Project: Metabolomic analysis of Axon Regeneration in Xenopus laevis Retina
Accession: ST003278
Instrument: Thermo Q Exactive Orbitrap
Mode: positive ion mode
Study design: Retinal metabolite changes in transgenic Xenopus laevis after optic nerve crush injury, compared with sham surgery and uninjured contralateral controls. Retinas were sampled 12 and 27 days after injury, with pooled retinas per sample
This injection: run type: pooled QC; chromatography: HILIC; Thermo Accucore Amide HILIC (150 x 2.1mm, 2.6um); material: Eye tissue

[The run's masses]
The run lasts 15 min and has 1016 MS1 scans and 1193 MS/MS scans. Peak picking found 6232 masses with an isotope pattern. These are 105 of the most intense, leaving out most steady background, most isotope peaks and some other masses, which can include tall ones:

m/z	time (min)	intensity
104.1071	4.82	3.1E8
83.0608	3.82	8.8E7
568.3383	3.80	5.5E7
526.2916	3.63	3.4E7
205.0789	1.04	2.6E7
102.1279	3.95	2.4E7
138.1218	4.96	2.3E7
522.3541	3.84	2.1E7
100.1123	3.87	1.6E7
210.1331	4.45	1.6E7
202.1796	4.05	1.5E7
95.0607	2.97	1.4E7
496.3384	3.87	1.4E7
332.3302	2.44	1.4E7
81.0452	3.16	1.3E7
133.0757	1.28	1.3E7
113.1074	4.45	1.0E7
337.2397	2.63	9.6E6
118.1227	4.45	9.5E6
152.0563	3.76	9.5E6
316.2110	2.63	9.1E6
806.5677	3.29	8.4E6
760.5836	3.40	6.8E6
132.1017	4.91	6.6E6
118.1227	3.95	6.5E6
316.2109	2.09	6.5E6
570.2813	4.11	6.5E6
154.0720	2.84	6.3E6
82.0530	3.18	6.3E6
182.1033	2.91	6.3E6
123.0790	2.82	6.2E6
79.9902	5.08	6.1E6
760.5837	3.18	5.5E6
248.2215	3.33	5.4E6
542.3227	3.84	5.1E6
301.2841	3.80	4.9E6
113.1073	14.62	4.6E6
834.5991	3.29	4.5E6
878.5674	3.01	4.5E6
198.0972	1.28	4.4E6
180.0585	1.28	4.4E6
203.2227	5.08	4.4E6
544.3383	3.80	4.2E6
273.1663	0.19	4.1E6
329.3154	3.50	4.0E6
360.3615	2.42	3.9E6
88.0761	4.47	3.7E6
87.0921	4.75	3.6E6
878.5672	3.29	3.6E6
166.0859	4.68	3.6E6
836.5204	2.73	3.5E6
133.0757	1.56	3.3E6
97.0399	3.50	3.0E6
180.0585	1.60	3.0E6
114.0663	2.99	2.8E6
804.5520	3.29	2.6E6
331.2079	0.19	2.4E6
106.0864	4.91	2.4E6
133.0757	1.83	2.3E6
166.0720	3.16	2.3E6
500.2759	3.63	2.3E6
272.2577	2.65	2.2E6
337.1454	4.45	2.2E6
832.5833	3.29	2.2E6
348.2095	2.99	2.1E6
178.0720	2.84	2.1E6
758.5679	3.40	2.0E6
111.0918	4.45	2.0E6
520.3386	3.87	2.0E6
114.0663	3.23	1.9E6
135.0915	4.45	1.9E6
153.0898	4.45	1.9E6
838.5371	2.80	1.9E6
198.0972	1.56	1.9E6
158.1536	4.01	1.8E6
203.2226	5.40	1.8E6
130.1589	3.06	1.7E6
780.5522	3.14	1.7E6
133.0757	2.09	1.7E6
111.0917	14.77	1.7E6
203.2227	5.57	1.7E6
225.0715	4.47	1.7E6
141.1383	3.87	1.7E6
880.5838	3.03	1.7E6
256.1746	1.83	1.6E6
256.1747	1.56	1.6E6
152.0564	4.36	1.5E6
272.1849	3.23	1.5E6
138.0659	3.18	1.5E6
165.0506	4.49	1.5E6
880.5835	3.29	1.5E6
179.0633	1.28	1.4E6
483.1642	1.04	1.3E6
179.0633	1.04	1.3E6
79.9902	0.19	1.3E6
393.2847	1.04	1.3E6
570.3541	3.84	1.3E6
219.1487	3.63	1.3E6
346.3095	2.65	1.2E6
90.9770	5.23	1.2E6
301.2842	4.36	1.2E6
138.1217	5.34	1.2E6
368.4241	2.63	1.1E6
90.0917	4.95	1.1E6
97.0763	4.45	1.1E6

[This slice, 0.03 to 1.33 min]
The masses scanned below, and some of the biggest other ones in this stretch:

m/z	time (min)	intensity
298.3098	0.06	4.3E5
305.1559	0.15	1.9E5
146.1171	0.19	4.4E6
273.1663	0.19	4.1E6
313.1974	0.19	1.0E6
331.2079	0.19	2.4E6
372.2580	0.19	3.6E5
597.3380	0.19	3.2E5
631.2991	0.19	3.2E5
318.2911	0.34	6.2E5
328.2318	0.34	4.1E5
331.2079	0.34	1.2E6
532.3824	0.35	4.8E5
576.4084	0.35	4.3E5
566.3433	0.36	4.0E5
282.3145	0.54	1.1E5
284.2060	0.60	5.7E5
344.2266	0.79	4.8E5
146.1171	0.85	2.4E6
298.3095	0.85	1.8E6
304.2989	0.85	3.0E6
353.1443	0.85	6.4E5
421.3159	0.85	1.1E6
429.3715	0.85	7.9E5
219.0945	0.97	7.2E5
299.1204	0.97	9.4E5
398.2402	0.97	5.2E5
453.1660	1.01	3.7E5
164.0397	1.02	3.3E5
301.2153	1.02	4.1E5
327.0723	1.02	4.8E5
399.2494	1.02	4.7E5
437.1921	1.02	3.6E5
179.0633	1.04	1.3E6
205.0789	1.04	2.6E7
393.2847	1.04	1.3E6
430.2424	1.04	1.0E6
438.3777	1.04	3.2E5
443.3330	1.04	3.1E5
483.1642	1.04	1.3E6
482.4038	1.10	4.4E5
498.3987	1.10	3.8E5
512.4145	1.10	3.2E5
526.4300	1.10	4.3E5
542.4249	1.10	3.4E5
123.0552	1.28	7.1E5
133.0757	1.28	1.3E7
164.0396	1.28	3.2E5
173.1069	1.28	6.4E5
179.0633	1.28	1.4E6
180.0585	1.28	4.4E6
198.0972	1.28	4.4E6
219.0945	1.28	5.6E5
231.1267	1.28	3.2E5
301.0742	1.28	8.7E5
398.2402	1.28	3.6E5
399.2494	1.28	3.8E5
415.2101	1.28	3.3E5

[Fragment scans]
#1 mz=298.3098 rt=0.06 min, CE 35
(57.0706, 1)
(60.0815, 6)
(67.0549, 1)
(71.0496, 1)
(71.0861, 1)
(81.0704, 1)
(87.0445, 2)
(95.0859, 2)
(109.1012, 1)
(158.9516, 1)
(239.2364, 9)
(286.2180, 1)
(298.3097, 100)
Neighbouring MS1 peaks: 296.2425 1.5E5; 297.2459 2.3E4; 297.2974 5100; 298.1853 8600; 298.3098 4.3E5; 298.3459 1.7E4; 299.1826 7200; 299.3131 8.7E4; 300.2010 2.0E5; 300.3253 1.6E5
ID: C19H40NO+; most likely C19H40NO as [M]+. No structure assigned.
Candidates for C19H40NO [M]+, with the chance of each:
  CCCCCCCCCCCCC(=O)CCC[N+](C)(C)C (in silico) (0.15)
  trimethyl(5-oxohexadecyl)azanium, CCCCCCCCCCCC(=O)CCCC[N+](C)(C)C (0.05)
  none of these (0.80)
Peaks:
  298.3097: precursor
  109.1012: C8H13+
  95.0859: C7H11+
  81.0704: C6H9+
  71.0861: C5H11+
  71.0496: C4H7O+
  67.0549: C5H7+
  60.0815: C3H10N+
  57.0706: C4H9+

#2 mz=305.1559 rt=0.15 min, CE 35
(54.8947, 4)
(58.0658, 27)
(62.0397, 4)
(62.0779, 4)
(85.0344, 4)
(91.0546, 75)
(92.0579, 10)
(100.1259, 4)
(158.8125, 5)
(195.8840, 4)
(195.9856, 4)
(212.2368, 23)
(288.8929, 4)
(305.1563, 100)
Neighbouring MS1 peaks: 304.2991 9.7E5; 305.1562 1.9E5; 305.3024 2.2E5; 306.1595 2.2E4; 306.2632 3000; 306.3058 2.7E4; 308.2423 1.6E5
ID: [M+Na]+ of C12H26O7, probably Hexaethylene glycol, OCCOCCOCCOCCOCCOCCO. Class: Organooxygen compounds. Another ion of the same compound would help confirm this. The spectrum may be mixed.
Peaks:
  305.1563: precursor
  91.0546: C7H7+

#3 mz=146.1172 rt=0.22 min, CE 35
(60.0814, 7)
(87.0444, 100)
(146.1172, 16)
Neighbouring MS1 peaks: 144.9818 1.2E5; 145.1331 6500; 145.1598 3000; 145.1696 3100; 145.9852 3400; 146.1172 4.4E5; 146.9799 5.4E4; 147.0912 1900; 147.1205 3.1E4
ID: Tentatively Acetylcholine, CC(=O)OCC[N+](C)(C)C or a related isomer (C7H16NO2, [M]+).
Candidates for C7H16NO2 [M]+, with the chance of each:
  Acetylcholine, CC(=O)OCC[N+](C)(C)C (0.36)
  Deoxycarnitine, C[N+](C)(C)CCCC(=O)O (0.05)
  none of these (0.59)
Peaks:
  146.1172: precursor
  87.0444: C4H7O2+ loss of C3H9N
  60.0814: C3H10N+ loss of C4H6O2

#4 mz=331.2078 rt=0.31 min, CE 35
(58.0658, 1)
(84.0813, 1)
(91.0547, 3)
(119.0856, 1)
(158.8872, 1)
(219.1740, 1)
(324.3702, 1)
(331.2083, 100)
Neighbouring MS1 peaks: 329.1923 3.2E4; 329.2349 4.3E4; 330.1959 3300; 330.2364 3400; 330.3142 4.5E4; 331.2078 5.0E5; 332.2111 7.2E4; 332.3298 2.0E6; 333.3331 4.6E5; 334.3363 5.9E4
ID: Fragments with one fitting formula: 119.0856 C9H11+, 91.0547 C7H7+, 84.0813 C5H10N+.

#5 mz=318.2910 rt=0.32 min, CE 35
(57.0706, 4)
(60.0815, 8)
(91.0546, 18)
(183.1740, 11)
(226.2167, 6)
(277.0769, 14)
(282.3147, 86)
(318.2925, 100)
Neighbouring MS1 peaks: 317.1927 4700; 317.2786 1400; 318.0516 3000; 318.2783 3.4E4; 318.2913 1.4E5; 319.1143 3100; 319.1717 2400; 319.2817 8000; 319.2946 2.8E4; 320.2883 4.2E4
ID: Mass differences fit HCl to 282.3147. Fragments with one fitting formula: 91.0546 C7H7+.

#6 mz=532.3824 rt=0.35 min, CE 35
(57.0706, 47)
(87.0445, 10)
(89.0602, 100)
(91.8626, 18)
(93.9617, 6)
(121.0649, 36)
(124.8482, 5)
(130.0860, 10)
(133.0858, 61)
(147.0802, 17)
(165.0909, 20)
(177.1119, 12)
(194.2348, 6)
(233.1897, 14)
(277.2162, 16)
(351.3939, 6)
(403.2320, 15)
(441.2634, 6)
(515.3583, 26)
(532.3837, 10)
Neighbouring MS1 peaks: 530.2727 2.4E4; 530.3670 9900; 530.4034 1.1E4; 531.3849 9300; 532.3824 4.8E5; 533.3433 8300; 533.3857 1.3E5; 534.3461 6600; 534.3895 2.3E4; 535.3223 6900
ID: Tentatively CC(C)(C)CC(C)(C)c1ccc(OCCOCCOCCOCCOCCOCCOCCO)cc1 or a related isomer (C28H50O8, [M+NH4]+).
Candidates for C28H50O8 [M+NH4]+, with the chance of each:
  CC(C)(C)CC(C)(C)c1ccc(OCCOCCOCCOCCOCCOCCOCCO)cc1 (0.45)
  none of these (0.55)
Peaks:
  532.3837: precursor
  515.3583: C28H51O8+ loss of NH3
  277.2162: C18H29O2+
  233.1897: C16H25O+
  165.0909: C10H13O2+
  147.0802: C10H11O+
  121.0649: C8H9O+
  87.0445: C4H7O2+
  57.0706: C4H9+

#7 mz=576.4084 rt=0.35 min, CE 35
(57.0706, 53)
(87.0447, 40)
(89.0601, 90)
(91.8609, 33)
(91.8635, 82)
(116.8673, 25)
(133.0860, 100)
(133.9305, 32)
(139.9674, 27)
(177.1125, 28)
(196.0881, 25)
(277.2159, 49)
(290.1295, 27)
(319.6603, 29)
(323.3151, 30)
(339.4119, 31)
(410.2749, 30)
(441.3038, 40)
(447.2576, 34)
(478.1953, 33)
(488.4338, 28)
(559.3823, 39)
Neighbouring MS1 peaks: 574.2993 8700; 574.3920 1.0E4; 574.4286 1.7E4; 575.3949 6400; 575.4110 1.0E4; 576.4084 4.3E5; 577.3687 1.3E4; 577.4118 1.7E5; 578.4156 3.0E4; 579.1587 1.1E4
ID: Fragments with one fitting formula: 133.0860 C6H13O3+, 89.0601 C4H9O2+, 87.0447 C4H7O2+.

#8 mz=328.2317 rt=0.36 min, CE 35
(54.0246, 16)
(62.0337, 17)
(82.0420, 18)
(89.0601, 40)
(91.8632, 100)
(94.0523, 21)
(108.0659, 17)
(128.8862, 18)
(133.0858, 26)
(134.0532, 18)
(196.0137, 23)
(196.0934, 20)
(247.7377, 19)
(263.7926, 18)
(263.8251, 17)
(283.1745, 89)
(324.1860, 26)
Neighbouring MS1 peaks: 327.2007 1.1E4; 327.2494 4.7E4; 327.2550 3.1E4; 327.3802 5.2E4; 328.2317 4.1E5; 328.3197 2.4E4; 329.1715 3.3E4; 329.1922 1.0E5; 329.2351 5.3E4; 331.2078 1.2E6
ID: Mass differences fit C2H7N to 283.1745. Fragments with one fitting formula: 108.0659 C3H10NO3+, 89.0601 C4H9O2+.

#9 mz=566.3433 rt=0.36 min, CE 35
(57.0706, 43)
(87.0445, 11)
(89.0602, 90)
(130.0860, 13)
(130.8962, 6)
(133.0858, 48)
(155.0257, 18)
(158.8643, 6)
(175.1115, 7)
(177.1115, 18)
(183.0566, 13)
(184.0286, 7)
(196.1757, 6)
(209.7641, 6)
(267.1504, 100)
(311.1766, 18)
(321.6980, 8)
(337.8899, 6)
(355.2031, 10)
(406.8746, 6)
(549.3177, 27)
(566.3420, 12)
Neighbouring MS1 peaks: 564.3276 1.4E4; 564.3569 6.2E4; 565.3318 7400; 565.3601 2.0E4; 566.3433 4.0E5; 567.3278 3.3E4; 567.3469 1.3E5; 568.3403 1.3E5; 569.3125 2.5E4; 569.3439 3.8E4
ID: Fragments with one fitting formula: 133.0858 C6H13O3+, 130.0860 C6H12NO2+, 89.0602 C4H9O2+, 87.0445 C4H7O2+.

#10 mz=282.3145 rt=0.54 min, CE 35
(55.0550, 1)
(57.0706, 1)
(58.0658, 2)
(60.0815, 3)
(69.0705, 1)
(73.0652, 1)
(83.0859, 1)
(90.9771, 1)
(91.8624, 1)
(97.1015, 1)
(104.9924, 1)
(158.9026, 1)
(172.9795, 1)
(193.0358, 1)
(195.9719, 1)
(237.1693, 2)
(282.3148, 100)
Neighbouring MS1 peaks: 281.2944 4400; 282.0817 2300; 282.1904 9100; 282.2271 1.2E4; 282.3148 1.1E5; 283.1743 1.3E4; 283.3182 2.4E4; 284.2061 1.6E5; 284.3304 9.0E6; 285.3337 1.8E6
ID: C19H40N+; most likely C19H40N as [M]+. No structure assigned. Class: Organonitrogen compounds.
Peaks:
  282.3148: precursor
  97.1015: C7H13+
  83.0859: C6H11+
  69.0705: C5H9+
  60.0815: C3H10N+
  58.0658: C3H8N+
  57.0706: C4H9+
  55.0550: C4H7+

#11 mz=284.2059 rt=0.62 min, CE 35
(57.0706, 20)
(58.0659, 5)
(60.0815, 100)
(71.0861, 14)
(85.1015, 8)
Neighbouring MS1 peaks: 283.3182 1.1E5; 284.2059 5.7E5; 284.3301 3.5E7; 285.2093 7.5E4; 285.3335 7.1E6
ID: Best ion formula, uncertain: C12H30NO6+. This spectrum alone may not be enough to confirm it. The spectrum may be mixed.
Peaks:
  85.1015: C6H13+
  71.0861: C5H11+
  57.0706: C4H9+

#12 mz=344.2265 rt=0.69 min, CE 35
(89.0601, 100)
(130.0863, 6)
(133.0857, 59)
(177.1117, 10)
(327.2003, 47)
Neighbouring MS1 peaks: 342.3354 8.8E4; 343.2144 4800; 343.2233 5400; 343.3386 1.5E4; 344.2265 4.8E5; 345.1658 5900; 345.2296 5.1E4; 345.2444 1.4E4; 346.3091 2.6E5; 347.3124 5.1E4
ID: C14H30O8, seen as [M+NH4]+; assigned to heptaethylene glycol, OCCOCCOCCOCCOCCOCCOCCO.
Candidates for C14H30O8 [M+NH4]+, with the chance of each:
  heptaethylene glycol, OCCOCCOCCOCCOCCOCCOCCO (0.94)
  none of these (0.06)
Peaks:
  177.1117: C8H17O4+ from *CCOCCOCCOCCO
  133.0857: C6H13O3+ from *CCOCCOCCO
  89.0601: C4H9O2+ from *CCOCCO

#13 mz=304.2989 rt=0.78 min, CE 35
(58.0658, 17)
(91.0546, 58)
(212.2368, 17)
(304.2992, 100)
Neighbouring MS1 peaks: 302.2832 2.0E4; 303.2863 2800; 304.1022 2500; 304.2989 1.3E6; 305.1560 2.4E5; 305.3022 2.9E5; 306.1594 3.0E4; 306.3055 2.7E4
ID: Benzododecinium, CCCCCCCCCCCC[N+](C)(C)Cc1ccccc1 or a close isomer (C21H38N, [M]+). Class: Benzene and substituted derivatives.
Peaks:
  304.2992: precursor
  212.2368: C14H30N+ loss of C7H8
  91.0546: C7H7+
  58.0658: C3H8N+

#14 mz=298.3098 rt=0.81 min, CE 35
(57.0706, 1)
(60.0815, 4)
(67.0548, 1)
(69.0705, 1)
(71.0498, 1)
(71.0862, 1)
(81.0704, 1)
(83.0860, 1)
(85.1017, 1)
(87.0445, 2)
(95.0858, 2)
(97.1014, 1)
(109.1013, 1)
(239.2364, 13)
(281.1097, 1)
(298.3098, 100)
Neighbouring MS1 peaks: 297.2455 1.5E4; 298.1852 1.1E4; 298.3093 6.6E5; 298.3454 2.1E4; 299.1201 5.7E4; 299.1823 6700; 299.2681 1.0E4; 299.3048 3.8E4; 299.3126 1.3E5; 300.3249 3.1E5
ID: C19H40NO+; most likely C19H40NO as [M]+. No structure assigned.
Candidates for C19H40NO [M]+, with the chance of each:
  CCCCCCCCCCCCC(=O)CCC[N+](C)(C)C (in silico) (0.15)
  trimethyl(5-oxohexadecyl)azanium, CCCCCCCCCCCC(=O)CCCC[N+](C)(C)C (0.05)
  none of these (0.80)
Peaks:
  298.3098: precursor
  239.2364: C16H31O+ loss of C3H9N
  109.1013: C8H13+
  97.1014: C7H13+
  95.0858: C7H11+
  85.1017: C6H13+
  83.0860: C6H11+
  81.0704: C6H9+
  71.0862: C5H11+
  71.0498: C4H7O+
  69.0705: C5H9+
  67.0548: C5H7+
  60.0815: C3H10N+
  57.0706: C4H9+

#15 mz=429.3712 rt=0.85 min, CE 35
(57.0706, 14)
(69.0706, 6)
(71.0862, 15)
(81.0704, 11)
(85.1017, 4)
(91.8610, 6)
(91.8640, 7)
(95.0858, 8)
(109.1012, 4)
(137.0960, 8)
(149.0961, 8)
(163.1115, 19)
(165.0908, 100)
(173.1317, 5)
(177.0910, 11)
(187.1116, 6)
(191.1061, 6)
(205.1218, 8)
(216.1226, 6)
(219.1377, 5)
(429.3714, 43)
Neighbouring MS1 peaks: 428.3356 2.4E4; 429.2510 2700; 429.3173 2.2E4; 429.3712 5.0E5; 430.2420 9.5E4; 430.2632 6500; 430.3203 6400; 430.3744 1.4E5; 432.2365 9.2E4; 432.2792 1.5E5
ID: Composition C29H49O2+; not identified further.
Candidates for C29H48O2 [M+H]+, with the chance of each:
  Cc1c(C)c2c(c(C)c1O)CCC(C)(C=CCC(C)CCCC(C)CCCC(C)C)O2 (0.26)
  none of these (0.74)
Peaks:
  429.3714: precursor
  219.1377: C14H19O2+
  205.1218: C13H17O2+
  191.1061: C12H15O2+
  187.1116: C13H15O+
  177.0910: C11H13O2+
  165.0908: C10H13O2+
  163.1115: C11H15O+
  149.0961: C10H13O+
  137.0960: C9H13O+
  109.1012: C8H13+
  95.0858: C7H11+
  85.1017: C6H13+
  81.0704: C6H9+
  71.0862: C5H11+
  69.0706: C5H9+
  57.0706: C4H9+

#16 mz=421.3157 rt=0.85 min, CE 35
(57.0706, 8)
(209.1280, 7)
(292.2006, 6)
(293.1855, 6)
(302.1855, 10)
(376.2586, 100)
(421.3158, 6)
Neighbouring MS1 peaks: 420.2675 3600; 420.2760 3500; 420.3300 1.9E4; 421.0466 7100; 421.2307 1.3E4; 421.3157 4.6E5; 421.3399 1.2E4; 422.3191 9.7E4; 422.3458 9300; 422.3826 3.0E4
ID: Best ion formula, uncertain: C23H41N4O3+.

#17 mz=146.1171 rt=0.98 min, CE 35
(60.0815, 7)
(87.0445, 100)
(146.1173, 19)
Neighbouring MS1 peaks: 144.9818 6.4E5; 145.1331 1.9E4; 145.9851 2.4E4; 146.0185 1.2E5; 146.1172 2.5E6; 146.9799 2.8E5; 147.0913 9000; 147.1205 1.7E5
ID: Tentatively Acetylcholine, CC(=O)OCC[N+](C)(C)C or a related isomer (C7H16NO2, [M]+).
Candidates for C7H16NO2 [M]+, with the chance of each:
  Acetylcholine, CC(=O)OCC[N+](C)(C)C (0.36)
  Deoxycarnitine, C[N+](C)(C)CCCC(=O)O (0.05)
  none of these (0.59)
Peaks:
  146.1173: precursor
  87.0445: C4H7O2+ loss of C3H9N
  60.0815: C3H10N+ loss of C4H6O2

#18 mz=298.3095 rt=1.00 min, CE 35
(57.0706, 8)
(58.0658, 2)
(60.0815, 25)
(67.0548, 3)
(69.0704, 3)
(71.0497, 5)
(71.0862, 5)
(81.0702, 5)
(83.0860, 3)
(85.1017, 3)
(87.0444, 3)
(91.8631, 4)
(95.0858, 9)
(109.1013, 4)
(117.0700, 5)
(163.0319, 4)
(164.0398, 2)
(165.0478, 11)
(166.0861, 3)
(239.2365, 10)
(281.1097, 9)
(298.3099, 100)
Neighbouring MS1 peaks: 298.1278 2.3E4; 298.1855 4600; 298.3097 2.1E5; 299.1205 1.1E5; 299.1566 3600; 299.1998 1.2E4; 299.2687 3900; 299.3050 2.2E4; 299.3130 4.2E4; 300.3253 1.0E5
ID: C19H40NO+; most likely C19H40NO as [M]+. No structure assigned.
Candidates for C19H40NO [M]+, with the chance of each:
  CCCCCCCCCCCCC(=O)CCC[N+](C)(C)C (in silico) (0.15)
  trimethyl(5-oxohexadecyl)azanium, CCCCCCCCCCCC(=O)CCCC[N+](C)(C)C (0.05)
  none of these (0.80)
Peaks:
  298.3099: precursor
  239.2365: C16H31O+ loss of C3H9N
  109.1013: C8H13+
  95.0858: C7H11+
  85.1017: C6H13+
  83.0860: C6H11+
  81.0702: C6H9+
  71.0862: C5H11+
  71.0497: C4H7O+
  69.0704: C5H9+
  67.0548: C5H7+
  60.0815: C3H10N+
  58.0658: C3H8N+
  57.0706: C4H9+

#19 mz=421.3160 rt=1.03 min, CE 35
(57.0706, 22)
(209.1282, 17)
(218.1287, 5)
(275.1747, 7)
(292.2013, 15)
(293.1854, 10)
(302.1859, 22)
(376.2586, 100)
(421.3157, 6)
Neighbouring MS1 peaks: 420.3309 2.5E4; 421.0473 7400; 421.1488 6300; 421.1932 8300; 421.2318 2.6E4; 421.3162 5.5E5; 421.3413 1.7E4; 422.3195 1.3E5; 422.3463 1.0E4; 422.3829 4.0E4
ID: Best ion formula, uncertain: C23H41N4O3+.

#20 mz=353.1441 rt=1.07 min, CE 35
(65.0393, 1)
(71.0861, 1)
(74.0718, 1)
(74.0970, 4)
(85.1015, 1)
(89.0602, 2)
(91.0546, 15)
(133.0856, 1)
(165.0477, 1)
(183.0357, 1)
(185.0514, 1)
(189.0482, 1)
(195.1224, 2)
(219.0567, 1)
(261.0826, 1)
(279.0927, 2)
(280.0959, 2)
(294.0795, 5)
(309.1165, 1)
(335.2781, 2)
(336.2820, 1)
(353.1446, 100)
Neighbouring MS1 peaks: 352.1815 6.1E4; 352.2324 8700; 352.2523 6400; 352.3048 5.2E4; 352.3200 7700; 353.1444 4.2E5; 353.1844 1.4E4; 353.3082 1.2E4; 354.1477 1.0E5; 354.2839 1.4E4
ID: Fragments with one fitting formula: 91.0546 C7H7+, 89.0602 C4H9O2+, 85.1015 C6H13+, 74.0970 C4H12N+, 74.0718 C2H8N3+, 71.0861 C5H11+.

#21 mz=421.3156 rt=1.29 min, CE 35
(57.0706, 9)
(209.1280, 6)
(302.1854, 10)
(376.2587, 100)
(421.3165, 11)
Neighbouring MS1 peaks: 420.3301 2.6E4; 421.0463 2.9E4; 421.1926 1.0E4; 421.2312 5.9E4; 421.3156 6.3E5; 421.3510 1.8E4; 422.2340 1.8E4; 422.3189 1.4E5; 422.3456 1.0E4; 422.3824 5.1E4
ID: Best ion formula, uncertain: C23H41N4O3+.

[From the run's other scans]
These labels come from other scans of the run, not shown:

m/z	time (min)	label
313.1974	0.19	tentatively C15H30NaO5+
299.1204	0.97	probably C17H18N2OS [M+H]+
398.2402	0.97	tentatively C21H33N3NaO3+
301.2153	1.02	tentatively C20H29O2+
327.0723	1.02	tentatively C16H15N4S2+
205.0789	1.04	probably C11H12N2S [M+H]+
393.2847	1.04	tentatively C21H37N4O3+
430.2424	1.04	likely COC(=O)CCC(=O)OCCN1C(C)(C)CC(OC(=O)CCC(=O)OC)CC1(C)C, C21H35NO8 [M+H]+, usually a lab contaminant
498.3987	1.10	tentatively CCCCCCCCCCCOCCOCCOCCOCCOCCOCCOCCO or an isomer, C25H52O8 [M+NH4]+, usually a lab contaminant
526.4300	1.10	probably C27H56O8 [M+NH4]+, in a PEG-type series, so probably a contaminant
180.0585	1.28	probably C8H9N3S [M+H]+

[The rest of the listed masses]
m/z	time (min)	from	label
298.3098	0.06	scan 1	probably C19H40NO [M]+
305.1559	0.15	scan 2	likely Hexaethylene glycol, C12H26O7 [M+Na]+ (the spectrum may be mixed), usually a lab contaminant
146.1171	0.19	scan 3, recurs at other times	tentatively Acetylcholine or an isomer, C7H16NO2 [M]+ (perhaps background, or a peak's tail)
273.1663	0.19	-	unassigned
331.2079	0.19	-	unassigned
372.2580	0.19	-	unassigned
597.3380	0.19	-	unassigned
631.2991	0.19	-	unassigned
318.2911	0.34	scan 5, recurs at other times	unassigned (perhaps background, or a peak's tail)
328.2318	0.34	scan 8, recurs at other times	unassigned (perhaps background, or a peak's tail)
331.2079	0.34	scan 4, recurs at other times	unassigned (perhaps background, or a peak's tail)
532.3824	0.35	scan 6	tentatively CC(C)(C)CC(C)(C)c1ccc(OCCOCCOCCOCCOCCOCCOCCO)cc1 or an isomer, C28H50O8 [M+NH4]+, usually a lab contaminant
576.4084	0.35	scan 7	unassigned
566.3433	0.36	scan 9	unassigned
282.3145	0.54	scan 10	probably C19H40N [M]+
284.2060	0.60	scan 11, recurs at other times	tentatively C12H30NO6+ (the spectrum may be mixed) (perhaps background, or a peak's tail)
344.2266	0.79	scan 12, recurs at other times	heptaethylene glycol, C14H30O8 [M+NH4]+, usually a lab contaminant (perhaps background, or a peak's tail)
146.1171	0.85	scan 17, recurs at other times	tentatively Acetylcholine or an isomer, C7H16NO2 [M]+ (perhaps background, or a peak's tail)
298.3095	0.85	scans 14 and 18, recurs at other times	probably C19H40NO [M]+ (perhaps background, or a peak's tail)
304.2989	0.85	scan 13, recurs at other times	Benzododecinium or an isomer, C21H38N [M]+, usually a lab contaminant (perhaps background, or a peak's tail)
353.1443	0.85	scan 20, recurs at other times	unassigned (perhaps background, or a peak's tail)
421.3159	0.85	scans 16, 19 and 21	tentatively C23H41N4O3+
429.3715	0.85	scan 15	C29H49O2+
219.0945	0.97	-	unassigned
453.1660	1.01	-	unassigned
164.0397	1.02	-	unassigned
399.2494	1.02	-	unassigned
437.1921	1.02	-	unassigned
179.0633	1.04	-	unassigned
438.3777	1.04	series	likely an ethoxylated polymer, one of a series 44.026 Da apart in neutral mass
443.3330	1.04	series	likely an ethoxylated polymer, one of a series 44.026 Da apart in neutral mass
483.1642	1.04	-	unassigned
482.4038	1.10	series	likely an ethoxylated polymer, one of a series 44.026 Da apart in neutral mass
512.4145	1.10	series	likely an ethoxylated polymer, one of a series 44.026 Da apart in neutral mass
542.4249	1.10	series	likely an ethoxylated polymer, one of a series 44.026 Da apart in neutral mass
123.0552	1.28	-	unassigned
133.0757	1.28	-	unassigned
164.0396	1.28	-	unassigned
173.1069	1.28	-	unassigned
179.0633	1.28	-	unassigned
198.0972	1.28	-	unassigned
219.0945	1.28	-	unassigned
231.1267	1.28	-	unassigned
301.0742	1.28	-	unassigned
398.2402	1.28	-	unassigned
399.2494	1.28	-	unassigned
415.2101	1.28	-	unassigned